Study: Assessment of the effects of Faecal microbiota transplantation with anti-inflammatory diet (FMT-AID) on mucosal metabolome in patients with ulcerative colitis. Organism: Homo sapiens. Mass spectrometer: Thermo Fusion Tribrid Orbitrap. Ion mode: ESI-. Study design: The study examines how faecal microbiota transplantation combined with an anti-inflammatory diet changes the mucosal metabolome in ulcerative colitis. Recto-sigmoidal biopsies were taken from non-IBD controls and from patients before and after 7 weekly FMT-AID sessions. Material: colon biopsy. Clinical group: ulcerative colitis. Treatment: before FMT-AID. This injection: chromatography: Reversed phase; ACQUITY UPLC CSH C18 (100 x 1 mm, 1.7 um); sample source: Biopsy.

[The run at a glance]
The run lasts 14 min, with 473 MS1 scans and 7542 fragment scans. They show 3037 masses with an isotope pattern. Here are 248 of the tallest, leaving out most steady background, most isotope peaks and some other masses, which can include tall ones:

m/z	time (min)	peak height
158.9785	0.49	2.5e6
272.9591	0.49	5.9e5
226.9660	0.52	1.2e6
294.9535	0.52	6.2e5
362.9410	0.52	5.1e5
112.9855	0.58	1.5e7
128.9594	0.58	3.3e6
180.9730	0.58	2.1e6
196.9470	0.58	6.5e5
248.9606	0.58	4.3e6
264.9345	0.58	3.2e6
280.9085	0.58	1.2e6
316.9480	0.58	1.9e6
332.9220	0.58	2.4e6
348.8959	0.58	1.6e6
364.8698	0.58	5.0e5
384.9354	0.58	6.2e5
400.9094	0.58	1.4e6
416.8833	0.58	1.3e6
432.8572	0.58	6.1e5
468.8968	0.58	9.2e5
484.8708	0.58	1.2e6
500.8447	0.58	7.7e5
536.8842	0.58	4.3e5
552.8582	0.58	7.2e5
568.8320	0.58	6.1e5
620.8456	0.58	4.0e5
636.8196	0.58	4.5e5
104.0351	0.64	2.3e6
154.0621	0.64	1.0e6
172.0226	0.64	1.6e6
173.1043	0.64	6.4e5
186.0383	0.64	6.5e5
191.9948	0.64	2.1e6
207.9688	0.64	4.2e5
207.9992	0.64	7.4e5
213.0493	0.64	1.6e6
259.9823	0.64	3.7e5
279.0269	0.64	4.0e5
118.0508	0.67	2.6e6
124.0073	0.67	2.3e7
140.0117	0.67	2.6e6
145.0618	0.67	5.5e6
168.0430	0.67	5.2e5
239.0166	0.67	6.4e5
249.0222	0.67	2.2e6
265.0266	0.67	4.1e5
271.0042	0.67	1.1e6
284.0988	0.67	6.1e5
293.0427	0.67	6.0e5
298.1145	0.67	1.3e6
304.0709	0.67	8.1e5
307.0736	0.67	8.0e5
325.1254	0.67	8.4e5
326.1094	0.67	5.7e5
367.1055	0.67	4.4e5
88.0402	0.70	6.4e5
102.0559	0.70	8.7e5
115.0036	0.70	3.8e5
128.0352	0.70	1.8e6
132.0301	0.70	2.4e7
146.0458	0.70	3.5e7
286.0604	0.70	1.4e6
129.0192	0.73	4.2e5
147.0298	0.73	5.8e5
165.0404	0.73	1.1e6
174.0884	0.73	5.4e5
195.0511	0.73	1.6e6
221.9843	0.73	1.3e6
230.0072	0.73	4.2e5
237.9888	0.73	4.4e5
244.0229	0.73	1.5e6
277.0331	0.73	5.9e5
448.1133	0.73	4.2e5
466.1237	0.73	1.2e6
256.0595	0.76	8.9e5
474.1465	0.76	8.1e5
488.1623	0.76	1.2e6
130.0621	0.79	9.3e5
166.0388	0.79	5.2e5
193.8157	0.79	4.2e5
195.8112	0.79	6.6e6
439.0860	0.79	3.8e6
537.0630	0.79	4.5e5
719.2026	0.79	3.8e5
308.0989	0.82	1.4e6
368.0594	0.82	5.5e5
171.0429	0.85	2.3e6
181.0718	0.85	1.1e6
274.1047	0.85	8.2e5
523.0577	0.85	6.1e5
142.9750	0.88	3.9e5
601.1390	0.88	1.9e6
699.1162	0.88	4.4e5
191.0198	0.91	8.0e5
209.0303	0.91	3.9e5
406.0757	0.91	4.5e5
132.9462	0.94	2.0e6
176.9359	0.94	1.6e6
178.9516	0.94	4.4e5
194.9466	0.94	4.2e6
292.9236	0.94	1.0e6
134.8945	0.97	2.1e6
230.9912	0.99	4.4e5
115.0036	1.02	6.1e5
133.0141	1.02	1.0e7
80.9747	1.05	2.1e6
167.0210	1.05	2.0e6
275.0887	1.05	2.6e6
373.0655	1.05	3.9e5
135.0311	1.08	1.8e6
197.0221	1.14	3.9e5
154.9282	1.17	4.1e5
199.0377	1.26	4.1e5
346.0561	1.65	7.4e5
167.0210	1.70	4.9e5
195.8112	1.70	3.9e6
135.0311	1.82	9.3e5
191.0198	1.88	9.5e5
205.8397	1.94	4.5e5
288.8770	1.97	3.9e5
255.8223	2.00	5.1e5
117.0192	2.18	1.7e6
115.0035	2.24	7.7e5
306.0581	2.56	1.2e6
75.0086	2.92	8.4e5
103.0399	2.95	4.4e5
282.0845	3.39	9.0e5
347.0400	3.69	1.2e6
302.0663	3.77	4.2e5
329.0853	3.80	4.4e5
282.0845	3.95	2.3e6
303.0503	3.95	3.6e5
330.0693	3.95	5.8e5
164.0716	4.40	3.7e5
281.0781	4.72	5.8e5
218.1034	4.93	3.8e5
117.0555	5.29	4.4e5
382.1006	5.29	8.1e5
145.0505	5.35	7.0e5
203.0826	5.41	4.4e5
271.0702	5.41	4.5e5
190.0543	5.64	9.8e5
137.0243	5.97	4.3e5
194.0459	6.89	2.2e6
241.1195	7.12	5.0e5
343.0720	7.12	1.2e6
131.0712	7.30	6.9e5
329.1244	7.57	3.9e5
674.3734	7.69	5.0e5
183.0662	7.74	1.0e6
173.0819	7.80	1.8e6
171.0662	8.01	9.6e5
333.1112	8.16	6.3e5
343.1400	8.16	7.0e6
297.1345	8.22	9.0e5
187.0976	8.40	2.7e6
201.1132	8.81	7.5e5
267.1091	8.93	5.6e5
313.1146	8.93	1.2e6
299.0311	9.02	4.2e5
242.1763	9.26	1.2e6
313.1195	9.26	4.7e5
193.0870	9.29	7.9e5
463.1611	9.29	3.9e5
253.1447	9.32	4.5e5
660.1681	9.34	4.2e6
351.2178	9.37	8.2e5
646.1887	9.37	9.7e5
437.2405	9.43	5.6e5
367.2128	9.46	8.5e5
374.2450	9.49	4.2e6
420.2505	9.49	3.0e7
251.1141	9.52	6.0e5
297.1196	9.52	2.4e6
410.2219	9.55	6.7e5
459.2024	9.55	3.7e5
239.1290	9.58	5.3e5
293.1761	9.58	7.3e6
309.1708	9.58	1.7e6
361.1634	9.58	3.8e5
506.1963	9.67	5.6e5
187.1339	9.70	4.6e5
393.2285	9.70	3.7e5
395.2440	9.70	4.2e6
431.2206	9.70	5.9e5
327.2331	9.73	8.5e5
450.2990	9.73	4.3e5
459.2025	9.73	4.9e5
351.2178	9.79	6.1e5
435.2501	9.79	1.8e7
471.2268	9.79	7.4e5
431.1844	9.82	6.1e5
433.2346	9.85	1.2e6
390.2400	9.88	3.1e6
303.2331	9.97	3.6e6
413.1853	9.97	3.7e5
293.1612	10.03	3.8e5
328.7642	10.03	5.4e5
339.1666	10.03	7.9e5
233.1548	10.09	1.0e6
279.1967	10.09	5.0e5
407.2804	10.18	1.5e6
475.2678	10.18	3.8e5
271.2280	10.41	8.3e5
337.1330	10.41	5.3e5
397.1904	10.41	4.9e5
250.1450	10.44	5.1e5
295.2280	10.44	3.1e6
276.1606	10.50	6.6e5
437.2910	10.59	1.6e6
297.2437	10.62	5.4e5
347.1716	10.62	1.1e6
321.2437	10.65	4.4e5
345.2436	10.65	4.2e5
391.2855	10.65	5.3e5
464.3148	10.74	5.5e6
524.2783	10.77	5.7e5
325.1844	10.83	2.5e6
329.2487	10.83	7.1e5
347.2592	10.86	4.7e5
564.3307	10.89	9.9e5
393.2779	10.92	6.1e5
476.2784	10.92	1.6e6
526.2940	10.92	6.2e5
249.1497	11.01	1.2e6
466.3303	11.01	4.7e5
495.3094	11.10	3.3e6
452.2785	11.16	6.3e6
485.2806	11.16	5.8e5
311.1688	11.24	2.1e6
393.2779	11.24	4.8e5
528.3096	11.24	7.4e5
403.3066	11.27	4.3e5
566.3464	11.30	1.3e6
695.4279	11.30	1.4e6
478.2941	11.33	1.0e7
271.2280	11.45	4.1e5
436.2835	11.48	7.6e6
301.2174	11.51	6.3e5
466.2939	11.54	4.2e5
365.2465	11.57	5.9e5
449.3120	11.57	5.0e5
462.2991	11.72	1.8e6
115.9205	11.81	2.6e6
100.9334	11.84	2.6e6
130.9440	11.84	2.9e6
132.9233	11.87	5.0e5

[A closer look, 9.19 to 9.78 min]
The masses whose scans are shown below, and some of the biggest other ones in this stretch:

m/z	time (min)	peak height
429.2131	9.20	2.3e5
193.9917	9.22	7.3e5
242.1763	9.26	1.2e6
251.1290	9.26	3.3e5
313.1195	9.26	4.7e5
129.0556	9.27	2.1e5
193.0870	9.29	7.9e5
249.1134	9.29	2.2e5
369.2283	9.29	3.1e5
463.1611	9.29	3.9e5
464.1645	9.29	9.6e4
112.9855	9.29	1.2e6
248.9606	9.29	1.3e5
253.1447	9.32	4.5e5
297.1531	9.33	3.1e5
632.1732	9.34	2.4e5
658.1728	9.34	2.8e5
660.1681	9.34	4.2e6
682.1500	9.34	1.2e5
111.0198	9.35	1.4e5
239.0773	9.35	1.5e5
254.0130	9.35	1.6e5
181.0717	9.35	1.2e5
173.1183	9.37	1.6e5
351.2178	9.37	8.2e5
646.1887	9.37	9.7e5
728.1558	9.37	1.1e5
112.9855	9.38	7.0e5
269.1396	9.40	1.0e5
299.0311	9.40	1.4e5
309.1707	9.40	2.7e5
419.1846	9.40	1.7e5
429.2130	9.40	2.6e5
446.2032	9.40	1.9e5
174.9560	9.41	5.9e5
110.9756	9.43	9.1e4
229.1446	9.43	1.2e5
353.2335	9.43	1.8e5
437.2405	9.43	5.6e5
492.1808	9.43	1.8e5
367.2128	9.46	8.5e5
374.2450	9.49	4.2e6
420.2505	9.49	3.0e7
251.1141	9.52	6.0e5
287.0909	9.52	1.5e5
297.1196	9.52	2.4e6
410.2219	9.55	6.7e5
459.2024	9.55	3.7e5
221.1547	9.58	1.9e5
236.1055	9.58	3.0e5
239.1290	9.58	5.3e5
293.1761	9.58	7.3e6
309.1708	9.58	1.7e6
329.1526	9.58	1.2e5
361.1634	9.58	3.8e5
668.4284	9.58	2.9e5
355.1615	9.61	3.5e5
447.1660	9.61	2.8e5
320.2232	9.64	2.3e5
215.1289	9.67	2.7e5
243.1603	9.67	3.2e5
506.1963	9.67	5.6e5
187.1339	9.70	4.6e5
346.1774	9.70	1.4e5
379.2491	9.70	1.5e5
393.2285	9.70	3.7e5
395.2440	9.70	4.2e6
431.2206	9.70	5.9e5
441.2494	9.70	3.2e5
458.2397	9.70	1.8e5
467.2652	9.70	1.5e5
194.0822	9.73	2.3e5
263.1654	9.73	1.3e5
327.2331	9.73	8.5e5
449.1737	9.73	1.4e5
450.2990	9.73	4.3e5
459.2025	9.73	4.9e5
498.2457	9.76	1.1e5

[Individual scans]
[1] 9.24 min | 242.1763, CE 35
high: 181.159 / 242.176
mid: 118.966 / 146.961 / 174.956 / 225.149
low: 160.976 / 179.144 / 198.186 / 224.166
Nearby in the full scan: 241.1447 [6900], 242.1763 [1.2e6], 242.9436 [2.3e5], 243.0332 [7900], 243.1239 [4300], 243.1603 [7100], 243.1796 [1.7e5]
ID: C13H24NO3-; most likely C13H25NO3 as [M-H]-. No structure assigned.
Candidates for C13H25NO3 [M-H]-, with the chance of each: 13-amino-13-oxotridecanoic acid, NC(=O)CCCCCCCCCCCC(=O)O (in silico) 0.18 | other 0.82
Peaks: 181.159 C12H21O- (loss of CH3NO2) | 198.186 C12H24NO- (loss of CO2) | 224.166 C13H22NO2- (loss of H2O) | 225.149 C13H21O3- (loss of NH3) | 242.176 C13H24NO3- (precursor)

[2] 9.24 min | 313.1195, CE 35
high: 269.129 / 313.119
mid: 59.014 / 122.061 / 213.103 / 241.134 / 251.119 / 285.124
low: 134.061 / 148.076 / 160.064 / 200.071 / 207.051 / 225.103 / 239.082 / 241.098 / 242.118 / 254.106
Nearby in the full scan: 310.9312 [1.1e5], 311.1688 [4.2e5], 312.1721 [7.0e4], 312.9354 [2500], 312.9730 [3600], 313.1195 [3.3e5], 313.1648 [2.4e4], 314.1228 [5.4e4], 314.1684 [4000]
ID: C17H17N2O4-; most likely C17H18N2O4 as [M-H]-. No structure assigned.
Candidates for C17H18N2O4 [M-H]-, with the chance of each: C=CC1=C(C)C(=O)NC1=Cc1[nH]c(C=O)c(CCC(=O)O)c1C 0.29 | C=CC1=C(C)C(=Cc2[nH]c(C=O)c(CCC(=O)O)c2C)NC1=O 0.15 | other 0.56
Peaks: 59.014 C2H3O2- | 122.061 C7H8NO- | 134.061 C8H8NO- | 148.076 C9H10NO- | 160.064 C9H8N2O-• | 200.071 C12H10NO2- | 213.103 C13H13N2O- | 225.103 C14H13N2O- (loss of C3H4O3) | 239.082 C14H11N2O2- (loss of C3H6O2) | 241.098 C14H13N2O2- (loss of C3H4O2) | 241.134 C15H17N2O- (loss of C2O3) | 242.118 C15H16NO2- (loss of C2HNO2) | 251.119 C16H15N2O- (loss of CH2O3) | 254.106 C15H14N2O2-• | 269.129 C16H17N2O2- (loss of CO2) | 285.124 C16H17N2O3- (loss of CO) | 313.119 C17H17N2O4- (precursor)

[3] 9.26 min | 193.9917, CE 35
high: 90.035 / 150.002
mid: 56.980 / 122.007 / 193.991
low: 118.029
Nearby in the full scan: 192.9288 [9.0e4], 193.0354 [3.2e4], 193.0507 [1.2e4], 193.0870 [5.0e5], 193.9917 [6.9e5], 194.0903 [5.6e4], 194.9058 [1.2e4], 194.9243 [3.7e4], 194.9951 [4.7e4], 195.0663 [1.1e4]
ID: C8H4NO3S-; most likely C8H5NO3S as [M-H]-. No structure assigned.
Peaks: 56.980 C2HS- | 90.035 C6H4N- | 122.007 C6H4NS- (loss of C2O3) | 150.002 C7H4NOS- (loss of CO2) | 193.991 C8H4NO3S- (precursor)

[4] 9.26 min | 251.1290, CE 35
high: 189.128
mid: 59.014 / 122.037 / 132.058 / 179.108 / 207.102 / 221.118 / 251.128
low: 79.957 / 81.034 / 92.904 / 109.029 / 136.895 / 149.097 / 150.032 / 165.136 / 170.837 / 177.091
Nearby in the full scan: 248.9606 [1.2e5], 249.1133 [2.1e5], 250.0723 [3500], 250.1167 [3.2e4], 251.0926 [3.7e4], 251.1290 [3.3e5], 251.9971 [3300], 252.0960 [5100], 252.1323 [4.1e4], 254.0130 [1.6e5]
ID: The ion is C14H19O4-.
Peaks: 59.014 C2H3O2- | 109.029 C6H5O2- | 122.037 C7H6O2-• | 132.058 C9H8O-• | 177.091 C11H13O2- (loss of C3H6O2) | 179.108 C11H15O2- (loss of C3H4O2) | 189.128 C13H17O- (loss of CH2O3) | 207.102 C12H15O3- (loss of C2H4O) | 221.118 C13H17O3- (loss of CH2O) | 251.128 C14H19O4- (precursor)

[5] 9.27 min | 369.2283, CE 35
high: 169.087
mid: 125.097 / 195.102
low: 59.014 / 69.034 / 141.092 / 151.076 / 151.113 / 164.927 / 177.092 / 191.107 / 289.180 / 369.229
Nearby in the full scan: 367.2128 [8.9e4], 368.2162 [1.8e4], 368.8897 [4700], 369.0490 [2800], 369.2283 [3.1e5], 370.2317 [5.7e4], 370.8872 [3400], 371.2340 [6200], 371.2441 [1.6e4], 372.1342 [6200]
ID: [M-H]-, C20H34O6, CCCCCC(O)C=CC1OC(O)CC(O)C1CC=CCCCC(=O)O, TXB2 [level 2].
Peaks: 59.014 C2H3O2- acetate or sugar cross-ring ion | 69.034 C4H5O- | 125.097 C8H13O- (piece *C=CC(O)CCCCC) | 141.092 C8H13O2- | 151.076 C9H11O2- | 151.113 C10H15O- | 169.087 C9H13O3- | 177.092 C11H13O2- | 191.107 C12H15O2- | 195.102 C11H15O3- | 289.180 C18H25O3- | 369.229 C20H33O6- (precursor)

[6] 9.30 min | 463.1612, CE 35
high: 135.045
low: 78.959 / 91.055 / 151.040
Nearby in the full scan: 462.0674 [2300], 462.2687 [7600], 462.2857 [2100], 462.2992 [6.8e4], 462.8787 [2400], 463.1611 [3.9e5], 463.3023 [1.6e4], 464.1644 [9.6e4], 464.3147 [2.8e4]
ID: The ion is C23H27O10-.
Peaks: 91.055 C7H7- | 135.045 C8H7O2-

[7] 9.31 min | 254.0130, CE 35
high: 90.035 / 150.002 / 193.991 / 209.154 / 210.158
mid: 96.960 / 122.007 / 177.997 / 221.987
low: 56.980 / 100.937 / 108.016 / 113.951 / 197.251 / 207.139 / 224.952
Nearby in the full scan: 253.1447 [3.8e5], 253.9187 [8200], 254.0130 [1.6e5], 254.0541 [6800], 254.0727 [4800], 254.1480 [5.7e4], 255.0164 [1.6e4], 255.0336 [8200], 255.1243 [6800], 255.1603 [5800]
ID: The ion is C10H8NO5S-.
Peaks: 56.980 C2HS- | 90.035 C6H4N- | 96.960 HO4S- | 122.007 C6H4NS- | 150.002 C7H4NOS-

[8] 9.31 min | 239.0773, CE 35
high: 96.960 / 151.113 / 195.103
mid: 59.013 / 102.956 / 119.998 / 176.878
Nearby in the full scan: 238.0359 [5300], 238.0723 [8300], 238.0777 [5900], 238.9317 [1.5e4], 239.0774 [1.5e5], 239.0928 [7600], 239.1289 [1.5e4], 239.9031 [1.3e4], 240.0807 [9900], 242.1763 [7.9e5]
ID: The ion is C8H15O8-. This scan alone may not settle the call. Much of the strong signal is not assigned to this ion.

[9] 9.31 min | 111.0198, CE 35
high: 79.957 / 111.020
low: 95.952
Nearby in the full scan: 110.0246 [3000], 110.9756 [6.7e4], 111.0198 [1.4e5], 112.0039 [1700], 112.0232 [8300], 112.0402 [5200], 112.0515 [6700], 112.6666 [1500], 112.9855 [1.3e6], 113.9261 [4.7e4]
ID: Best ion formula, uncertain: C4H3N2O2-. This scan alone may not settle the call.

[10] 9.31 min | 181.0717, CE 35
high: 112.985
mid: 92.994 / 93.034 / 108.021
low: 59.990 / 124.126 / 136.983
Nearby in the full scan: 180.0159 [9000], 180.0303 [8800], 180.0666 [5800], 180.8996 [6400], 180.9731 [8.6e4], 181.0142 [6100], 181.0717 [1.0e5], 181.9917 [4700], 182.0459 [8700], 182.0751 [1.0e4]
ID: Best ion formula, uncertain: C6H13O6-. Much of the strong signal is not assigned to this ion. The spectrum may be mixed.

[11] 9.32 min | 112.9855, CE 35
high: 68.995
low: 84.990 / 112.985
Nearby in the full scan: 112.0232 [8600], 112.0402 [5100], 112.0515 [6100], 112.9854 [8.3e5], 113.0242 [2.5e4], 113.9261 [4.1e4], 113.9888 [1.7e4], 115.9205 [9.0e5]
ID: Likely Trifluoroacetic acid, O=C(O)C(F)(F)F (C2HF3O2, [M-H]-).
Candidates for C2HF3O2 [M-H]-, with the chance of each: Trifluoroacetic acid, O=C(O)C(F)(F)F 0.81 | other 0.19
Peaks: 68.995 CF3- (loss of CO2) | 112.985 C2F3O2- (precursor)

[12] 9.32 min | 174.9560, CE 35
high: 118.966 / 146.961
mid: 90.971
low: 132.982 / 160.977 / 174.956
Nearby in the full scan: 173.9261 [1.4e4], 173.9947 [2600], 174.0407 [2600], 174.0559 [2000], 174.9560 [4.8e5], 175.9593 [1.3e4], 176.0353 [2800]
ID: Reads as calcium adduct ion (CaC3H3O6-).

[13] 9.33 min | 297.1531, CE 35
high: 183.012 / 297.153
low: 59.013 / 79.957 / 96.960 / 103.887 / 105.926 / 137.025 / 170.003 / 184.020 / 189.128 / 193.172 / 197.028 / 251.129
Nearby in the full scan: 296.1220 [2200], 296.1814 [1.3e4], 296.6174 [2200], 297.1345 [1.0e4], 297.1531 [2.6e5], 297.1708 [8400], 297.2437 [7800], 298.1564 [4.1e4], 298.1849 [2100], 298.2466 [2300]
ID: Tentatively 4-decan-3-ylbenzenesulfonic acid, CCCCCCCC(CC)c1ccc(S(=O)(=O)O)cc1 or a related isomer (C16H26O3S, [M-H]-). Class: Benzene and substituted derivatives.
Candidates for C16H26O3S [M-H]-, with the chance of each: 4-decan-3-ylbenzenesulfonic acid, CCCCCCCC(CC)c1ccc(S(=O)(=O)O)cc1 0.04 | C10-LAS, CCCCCCC(CCC)c1ccc(S(=O)(=O)O)cc1 0.04 | 4-decan-2-ylbenzenesulfonic acid, CCCCCCCCC(C)c1ccc(S(=O)(=O)O)cc1 0.03 | other 0.89
Peaks: 183.012 C8H7O3S- | 184.020 C8H8O3S-• | 189.128 C13H17O- | 197.028 C9H9O3S- | 297.153 C16H25O3S- (precursor)

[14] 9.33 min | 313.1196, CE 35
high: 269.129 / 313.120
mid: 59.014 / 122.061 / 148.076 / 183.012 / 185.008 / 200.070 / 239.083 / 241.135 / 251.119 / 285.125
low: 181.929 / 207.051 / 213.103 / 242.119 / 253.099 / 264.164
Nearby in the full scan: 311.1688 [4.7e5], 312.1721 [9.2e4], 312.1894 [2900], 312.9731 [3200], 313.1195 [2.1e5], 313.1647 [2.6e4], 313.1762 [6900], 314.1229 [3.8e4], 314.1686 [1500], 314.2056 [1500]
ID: Best ion formula, uncertain: C17H17N2O4-.
Peaks: 59.014 C2H3O2- | 122.061 C7H8NO- | 148.076 C9H10NO- | 200.070 C12H10NO2- | 213.103 C13H13N2O- | 239.083 C14H11N2O2- (loss of C3H6O2) | 242.119 C15H16NO2- (loss of C2HNO2) | 251.119 C16H15N2O- (loss of CH2O3) | 269.129 C16H17N2O2- (loss of CO2) | 285.125 C16H17N2O3- (loss of CO) | 313.120 C17H17N2O4- (precursor)

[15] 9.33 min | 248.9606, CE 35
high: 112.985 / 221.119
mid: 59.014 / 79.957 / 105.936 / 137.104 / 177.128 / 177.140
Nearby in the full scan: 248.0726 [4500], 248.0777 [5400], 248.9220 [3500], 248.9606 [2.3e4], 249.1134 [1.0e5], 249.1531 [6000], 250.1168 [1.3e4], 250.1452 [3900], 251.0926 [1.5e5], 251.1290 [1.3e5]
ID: Reads as salt cluster ion (C4H2O6F3Na2-). The spectrum may be mixed.

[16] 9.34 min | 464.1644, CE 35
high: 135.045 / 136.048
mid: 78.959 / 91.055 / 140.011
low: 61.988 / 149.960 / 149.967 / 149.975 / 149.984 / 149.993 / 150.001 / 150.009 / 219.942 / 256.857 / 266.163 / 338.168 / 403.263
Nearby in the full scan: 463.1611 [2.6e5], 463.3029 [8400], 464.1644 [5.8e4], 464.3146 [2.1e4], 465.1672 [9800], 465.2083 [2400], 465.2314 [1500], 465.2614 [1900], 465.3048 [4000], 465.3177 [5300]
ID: The ion is C23H27O10-. The selected precursor is its M+1 isotope peak.

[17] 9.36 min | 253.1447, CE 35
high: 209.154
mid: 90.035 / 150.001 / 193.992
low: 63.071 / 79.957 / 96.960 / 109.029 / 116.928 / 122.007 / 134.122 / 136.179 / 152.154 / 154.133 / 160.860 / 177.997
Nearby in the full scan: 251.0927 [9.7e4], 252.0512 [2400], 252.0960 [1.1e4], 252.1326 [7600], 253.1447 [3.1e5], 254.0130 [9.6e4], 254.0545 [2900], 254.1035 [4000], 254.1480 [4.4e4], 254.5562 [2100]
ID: The ion is C14H21O4-. This scan alone may not settle the call.
Peaks: 209.154 C13H21O2- (loss of CO2)

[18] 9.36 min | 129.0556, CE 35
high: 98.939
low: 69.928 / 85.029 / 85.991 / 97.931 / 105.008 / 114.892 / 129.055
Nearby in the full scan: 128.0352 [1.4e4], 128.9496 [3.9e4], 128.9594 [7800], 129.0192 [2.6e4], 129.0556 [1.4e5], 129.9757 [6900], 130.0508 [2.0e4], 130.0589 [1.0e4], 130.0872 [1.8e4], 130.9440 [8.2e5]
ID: Best ion formula, uncertain: C6H9O3-. This scan alone may not settle the call. Much of the strong signal is not assigned to this ion.

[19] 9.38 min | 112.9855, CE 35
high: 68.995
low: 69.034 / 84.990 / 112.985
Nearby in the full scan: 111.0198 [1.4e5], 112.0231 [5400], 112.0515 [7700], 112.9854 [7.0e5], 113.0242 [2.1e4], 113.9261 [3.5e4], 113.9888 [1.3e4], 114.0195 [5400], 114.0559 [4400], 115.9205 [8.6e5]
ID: Likely Trifluoroacetic acid, O=C(O)C(F)(F)F (C2HF3O2, [M-H]-). Class: Carboxylic acids and derivatives.
Candidates for C2HF3O2 [M-H]-, with the chance of each: Trifluoroacetic acid, O=C(O)C(F)(F)F 0.81 | other 0.19
Peaks: 68.995 CF3- (loss of CO2) | 84.990 CF3O- (loss of CO) | 112.985 C2F3O2- (precursor)

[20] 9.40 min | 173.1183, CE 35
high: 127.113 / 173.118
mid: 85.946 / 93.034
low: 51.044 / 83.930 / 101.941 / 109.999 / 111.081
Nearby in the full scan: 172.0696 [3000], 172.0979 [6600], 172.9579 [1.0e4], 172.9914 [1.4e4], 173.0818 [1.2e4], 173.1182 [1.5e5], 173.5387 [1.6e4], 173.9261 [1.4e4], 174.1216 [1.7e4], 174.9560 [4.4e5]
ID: The ion is C9H17O3-.
Peaks: 93.034 C6H5O- | 111.081 C7H11O- (loss of C2H6O2) | 127.113 C8H15O- (loss of CH2O2) | 173.118 C9H17O3- (precursor)

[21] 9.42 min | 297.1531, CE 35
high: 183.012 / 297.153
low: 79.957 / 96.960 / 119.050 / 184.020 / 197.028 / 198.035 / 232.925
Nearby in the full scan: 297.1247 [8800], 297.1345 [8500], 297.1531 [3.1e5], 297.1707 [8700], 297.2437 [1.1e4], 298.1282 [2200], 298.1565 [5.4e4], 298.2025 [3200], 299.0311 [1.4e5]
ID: The ion is C16H25O3S-. Class: Benzene and substituted derivatives.
Peaks: 183.012 C8H7O3S- | 184.020 C8H8O3S-• | 297.153 C16H25O3S- (precursor)

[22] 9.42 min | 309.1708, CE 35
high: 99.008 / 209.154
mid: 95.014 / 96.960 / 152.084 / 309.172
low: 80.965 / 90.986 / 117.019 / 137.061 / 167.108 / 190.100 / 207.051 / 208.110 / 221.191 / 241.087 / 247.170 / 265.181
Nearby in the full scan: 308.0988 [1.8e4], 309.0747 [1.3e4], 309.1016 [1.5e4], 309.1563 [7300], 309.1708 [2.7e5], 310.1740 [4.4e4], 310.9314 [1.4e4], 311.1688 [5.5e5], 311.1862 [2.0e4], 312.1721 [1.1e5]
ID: The ion is C17H25O5-.
Peaks: 95.014 C5H3O2- | 99.008 C4H3O3- | 117.019 C4H5O4- | 137.061 C8H9O2- | 152.084 C9H12O2-• | 167.108 C10H15O2- | 209.154 C13H21O2- | 221.191 C15H25O- (loss of C2O4) | 247.170 C16H23O2- (loss of CH2O3) | 265.181 C16H25O3- (loss of CO2) | 309.172 C17H25O5- (precursor)

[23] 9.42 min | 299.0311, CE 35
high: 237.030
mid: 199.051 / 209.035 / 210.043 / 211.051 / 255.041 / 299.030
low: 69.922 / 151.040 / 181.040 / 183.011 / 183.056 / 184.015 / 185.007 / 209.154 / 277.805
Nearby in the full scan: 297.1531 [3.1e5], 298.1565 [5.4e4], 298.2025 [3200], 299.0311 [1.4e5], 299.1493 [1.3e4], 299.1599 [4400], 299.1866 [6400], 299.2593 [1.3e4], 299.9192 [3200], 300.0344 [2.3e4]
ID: [M-H]- of C14H8N2O6; best candidate, uncertain: Cinnabarinic acid, Nc1c(C(=O)O)c2nc3c(C(=O)O)cccc3oc-2cc1=O.
Candidates for C14H8N2O6 [M-H]-, with the chance of each: Cinnabarinic acid, Nc1c(C(=O)O)c2nc3c(C(=O)O)cccc3oc-2cc1=O 0.50 | other 0.50
Peaks: 183.056 C11H7N2O- | 199.051 C11H7N2O2- (loss of C3O4) | 211.051 C12H7N2O2- (loss of C2O4) | 255.041 C13H7N2O4- (loss of CO2) | 299.030 C14H7N2O6- (precursor)

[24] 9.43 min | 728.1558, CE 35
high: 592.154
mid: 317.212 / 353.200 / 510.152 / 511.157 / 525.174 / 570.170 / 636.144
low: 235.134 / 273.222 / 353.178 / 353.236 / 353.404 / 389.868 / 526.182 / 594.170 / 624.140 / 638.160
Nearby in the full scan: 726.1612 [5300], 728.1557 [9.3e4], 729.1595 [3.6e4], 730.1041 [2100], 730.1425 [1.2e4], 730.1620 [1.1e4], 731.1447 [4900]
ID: Candidate ion formulas, none certain: C25H35N3O20P- 0.08. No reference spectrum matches.

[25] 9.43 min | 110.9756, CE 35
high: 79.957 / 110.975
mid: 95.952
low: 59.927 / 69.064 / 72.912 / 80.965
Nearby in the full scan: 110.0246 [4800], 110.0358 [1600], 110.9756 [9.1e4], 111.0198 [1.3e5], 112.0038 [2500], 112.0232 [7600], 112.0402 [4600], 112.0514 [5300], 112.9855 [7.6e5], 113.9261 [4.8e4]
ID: Likely Methyl bisulfate, COS(=O)(=O)O (CH4O4S, [M-H]-). The spectrum may be mixed.
Candidates for CH4O4S [M-H]-, with the chance of each: Methyl bisulfate, COS(=O)(=O)O 0.80 | other 0.20
Peaks: 80.965 HO3S- (loss of CH2O) | 110.975 CH3O4S- (precursor)

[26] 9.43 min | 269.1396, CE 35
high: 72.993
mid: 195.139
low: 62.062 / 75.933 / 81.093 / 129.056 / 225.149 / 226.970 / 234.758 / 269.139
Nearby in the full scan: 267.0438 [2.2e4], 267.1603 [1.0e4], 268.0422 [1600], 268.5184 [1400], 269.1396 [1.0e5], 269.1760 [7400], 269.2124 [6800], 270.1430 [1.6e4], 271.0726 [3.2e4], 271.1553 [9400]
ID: C14H21O5-; most likely C14H22O5 as [M-H]-. No structure assigned.
Candidates for C14H22O5 [M-H]-, with the chance of each: O=C(O)C(O)C(C(=O)O)C12CCCCC1CCCC2 0.25 | other 0.75
Peaks: 72.993 C2HO3- | 129.056 C6H9O3- | 195.139 C12H19O2- (loss of C2H2O3) | 269.139 C14H21O5- (precursor)

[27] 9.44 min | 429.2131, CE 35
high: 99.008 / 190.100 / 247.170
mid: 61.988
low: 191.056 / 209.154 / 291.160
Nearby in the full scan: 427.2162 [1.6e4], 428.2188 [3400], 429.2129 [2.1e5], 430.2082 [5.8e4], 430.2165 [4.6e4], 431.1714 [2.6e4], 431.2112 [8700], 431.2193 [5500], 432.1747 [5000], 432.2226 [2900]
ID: Best ion formula, uncertain: C21H33O9-.
Peaks: 99.008 C4H3O3- | 190.100 C12H14O2-• | 191.056 C7H11O6- | 247.170 C16H23O2- | 291.160 C17H23O4-

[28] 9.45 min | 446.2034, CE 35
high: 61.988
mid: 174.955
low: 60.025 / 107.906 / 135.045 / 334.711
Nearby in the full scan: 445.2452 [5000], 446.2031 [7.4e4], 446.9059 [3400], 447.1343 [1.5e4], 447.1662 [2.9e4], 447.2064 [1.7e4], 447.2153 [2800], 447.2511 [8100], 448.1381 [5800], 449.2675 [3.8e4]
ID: Appears at about the same time as scan 27, and the two masses fit one molecule, C20H32O7, as [M+HCOO]- there and [M+NO3]- here. Without that clue: Candidate ion formulas, none certain: C20H32NO10- 0.77. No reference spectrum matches.

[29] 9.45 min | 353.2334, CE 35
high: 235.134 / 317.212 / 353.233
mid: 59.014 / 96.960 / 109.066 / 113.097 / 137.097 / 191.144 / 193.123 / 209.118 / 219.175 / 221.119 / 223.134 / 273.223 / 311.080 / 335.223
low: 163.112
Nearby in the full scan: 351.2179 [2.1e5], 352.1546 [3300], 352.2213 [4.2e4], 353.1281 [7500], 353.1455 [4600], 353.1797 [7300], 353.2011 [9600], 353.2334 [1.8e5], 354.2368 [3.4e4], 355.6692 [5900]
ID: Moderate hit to alprostadil, CCCCCC(O)C=CC1C(O)CC(=O)C1CCCCCCC(=O)O; C20H34O5 as [M-H]-. The formula is firmer than the structure. Alternative with the same formula: Prostaglandin H1 (CCCCCC(O)C=CC1C2CC(OO2)C1CCCCCCC(=O)O).
Peaks: 59.014 C2H3O2- | 109.066 C7H9O- | 113.097 C7H13O- | 137.097 C9H13O- | 163.112 C11H15O- | 191.144 C13H19O- | 209.118 C12H17O3- | 219.175 C15H23O- | 221.119 C13H17O3- | 223.134 C13H19O3- | 235.134 C14H19O3- | 273.223 C19H29O- (loss of CH4O4) | 317.212 C20H29O3- (loss of 2 H2O) | 353.233 C20H33O5- (precursor)

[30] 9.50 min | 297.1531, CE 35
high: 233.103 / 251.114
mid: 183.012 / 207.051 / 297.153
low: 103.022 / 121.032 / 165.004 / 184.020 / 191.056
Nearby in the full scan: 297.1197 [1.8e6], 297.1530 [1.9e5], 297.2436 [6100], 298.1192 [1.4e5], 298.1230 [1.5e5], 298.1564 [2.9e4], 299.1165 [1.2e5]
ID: The ion is C16H25O3S-. This scan alone may not settle the call. Much of the strong signal is not assigned to this ion. The spectrum may be mixed.

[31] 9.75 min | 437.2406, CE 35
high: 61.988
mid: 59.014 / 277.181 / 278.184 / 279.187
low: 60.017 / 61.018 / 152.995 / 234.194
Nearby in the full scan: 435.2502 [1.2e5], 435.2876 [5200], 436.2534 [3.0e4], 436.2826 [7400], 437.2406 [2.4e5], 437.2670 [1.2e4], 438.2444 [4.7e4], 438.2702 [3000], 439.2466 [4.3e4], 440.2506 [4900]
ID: Candidate ion formulas, none certain: C21H33N4O6- 0.57. If C21H33N4O6-: peaks explained: 279.187 C19H23N2-, 277.181 C17H25O3-, 59.014 C2H3O2-. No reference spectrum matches.

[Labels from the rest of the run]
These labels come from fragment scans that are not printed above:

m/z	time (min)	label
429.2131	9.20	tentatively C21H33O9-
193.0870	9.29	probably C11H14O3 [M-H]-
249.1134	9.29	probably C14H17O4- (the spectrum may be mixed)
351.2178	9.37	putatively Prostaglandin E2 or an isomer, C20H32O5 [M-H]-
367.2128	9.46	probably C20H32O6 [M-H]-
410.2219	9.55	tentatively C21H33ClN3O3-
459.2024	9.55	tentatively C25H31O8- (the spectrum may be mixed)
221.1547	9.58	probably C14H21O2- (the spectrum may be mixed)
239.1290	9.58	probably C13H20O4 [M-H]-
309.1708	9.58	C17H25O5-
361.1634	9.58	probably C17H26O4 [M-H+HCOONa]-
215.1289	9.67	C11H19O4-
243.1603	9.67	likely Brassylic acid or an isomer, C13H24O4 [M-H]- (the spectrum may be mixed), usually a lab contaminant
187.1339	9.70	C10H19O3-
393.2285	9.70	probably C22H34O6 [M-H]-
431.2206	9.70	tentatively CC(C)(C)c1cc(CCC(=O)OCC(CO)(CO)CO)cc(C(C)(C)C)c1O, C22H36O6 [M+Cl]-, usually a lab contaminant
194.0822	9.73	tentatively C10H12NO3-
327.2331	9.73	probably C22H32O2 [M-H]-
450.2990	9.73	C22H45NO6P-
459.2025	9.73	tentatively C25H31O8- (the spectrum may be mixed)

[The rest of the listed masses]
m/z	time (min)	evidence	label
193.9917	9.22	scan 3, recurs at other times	probably C8H5NO3S [M-H]- (perhaps background, or a peak's tail)
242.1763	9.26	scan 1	probably C13H25NO3 [M-H]-
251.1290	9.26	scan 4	C14H19O4-
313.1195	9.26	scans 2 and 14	probably C17H18N2O4 [M-H]-
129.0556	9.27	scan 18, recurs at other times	tentatively C6H9O3- (the spectrum may be mixed) (perhaps background, or a peak's tail)
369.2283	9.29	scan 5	putatively TXB2, C20H34O6 [M-H]-
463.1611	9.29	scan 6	C23H27O10-
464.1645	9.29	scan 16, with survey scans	probably an isotope peak of 463.1611
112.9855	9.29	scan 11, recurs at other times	likely Trifluoroacetic acid, C2HF3O2 [M-H]-, usually a lab contaminant (perhaps background, or a peak's tail)
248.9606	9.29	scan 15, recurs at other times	probably a salt cluster ion (perhaps background, or a peak's tail)
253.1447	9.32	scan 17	probably C14H21O4-
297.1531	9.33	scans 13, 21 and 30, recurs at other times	tentatively 4-decan-3-ylbenzenesulfonic acid or an isomer, C16H26O3S [M-H]-, usually a lab contaminant (perhaps background, or a peak's tail)
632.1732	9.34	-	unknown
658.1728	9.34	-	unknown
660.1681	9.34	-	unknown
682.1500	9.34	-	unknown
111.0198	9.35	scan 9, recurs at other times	tentatively C4H3N2O2- (perhaps background, or a peak's tail)
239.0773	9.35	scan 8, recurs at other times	probably C8H15O8- (the spectrum may be mixed) (perhaps background, or a peak's tail)
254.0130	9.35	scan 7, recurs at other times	C10H8NO5S- (perhaps background, or a peak's tail)
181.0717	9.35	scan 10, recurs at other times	tentatively C6H13O6- (the spectrum may be mixed) (perhaps background, or a peak's tail)
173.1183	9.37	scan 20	C9H17O3-
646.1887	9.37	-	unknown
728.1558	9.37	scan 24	unknown
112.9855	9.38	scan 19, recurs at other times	likely Trifluoroacetic acid, C2HF3O2 [M-H]-, usually a lab contaminant (perhaps background, or a peak's tail)
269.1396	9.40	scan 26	probably C14H22O5 [M-H]-
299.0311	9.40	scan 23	tentatively Cinnabarinic acid, C14H8N2O6 [M-H]-
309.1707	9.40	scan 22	C17H25O5-
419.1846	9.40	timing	probably [M+Cl]- of the molecule that gives 429.2130 (tentatively C20H32O7)
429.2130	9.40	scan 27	tentatively C21H33O9-, which with 419.1846 and 446.2032 fits [M+HCOO]- of C20H32O7
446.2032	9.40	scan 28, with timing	probably [M+NO3]- of the molecule that gives 429.2130 (tentatively C20H32O7)
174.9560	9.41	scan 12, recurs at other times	probably a calcium adduct ion (perhaps background, or a peak's tail)
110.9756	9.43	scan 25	likely Methyl bisulfate, CH4O4S [M-H]- (the spectrum may be mixed)
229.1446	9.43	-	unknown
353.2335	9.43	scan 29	tentatively alprostadil or an isomer, C20H34O5 [M-H]-
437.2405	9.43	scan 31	unknown
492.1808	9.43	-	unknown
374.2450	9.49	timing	probably [M-H]- of the molecule that gives 410.2219 (tentatively C21H33N3O3)
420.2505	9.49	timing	probably [M+HCOO]- of the molecule that gives 410.2219 (tentatively C21H33N3O3)
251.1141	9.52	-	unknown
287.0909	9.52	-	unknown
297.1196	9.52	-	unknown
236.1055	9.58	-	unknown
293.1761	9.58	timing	probably [M-H]- of the molecule that gives 361.1634 (C17H26O4)
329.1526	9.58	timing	probably [M+Cl]- of the molecule that gives 361.1634 (C17H26O4)
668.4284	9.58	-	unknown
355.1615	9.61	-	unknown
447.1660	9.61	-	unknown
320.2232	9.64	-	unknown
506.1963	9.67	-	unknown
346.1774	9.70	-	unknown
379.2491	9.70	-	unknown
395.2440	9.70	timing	probably [M-H]- of the molecule that gives 431.2206 (C22H36O6), usually a lab contaminant
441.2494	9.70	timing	probably [M+HCOO]- of the molecule that gives 431.2206 (C22H36O6), usually a lab contaminant
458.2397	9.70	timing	probably [M+NO3]- of the molecule that gives 431.2206 (C22H36O6), usually a lab contaminant
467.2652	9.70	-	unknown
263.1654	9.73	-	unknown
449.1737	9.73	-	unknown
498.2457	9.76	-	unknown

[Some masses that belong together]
- At 9.40 min, 3 masses probably come from one molecule, C20H32O7: 429.2130 [M+HCOO]-, 419.1846 [M+Cl]- and 446.2032 [M+NO3]-.
- At 9.55 min, 3 masses probably come from one molecule, C21H33N3O3: 410.2219 [M+Cl]-, 374.2450 [M-H]- and 420.2505 [M+HCOO]-.
- At 9.58 min, 3 masses probably come from one molecule, C17H26O4: 361.1634 [M-H+HCOONa]-, 293.1761 [M-H]- and 329.1526 [M+Cl]-.
- At 9.70 min, 4 masses probably come from one molecule, tentatively CC(C)(C)c1cc(CCC(=O)OCC(CO)(CO)CO)cc(C(C)(C)C)c1O (C22H36O6), usually a lab contaminant: 431.2206 [M+Cl]-, 395.2440 [M-H]-, 441.2494 [M+HCOO]- and 458.2397 [M+NO3]-.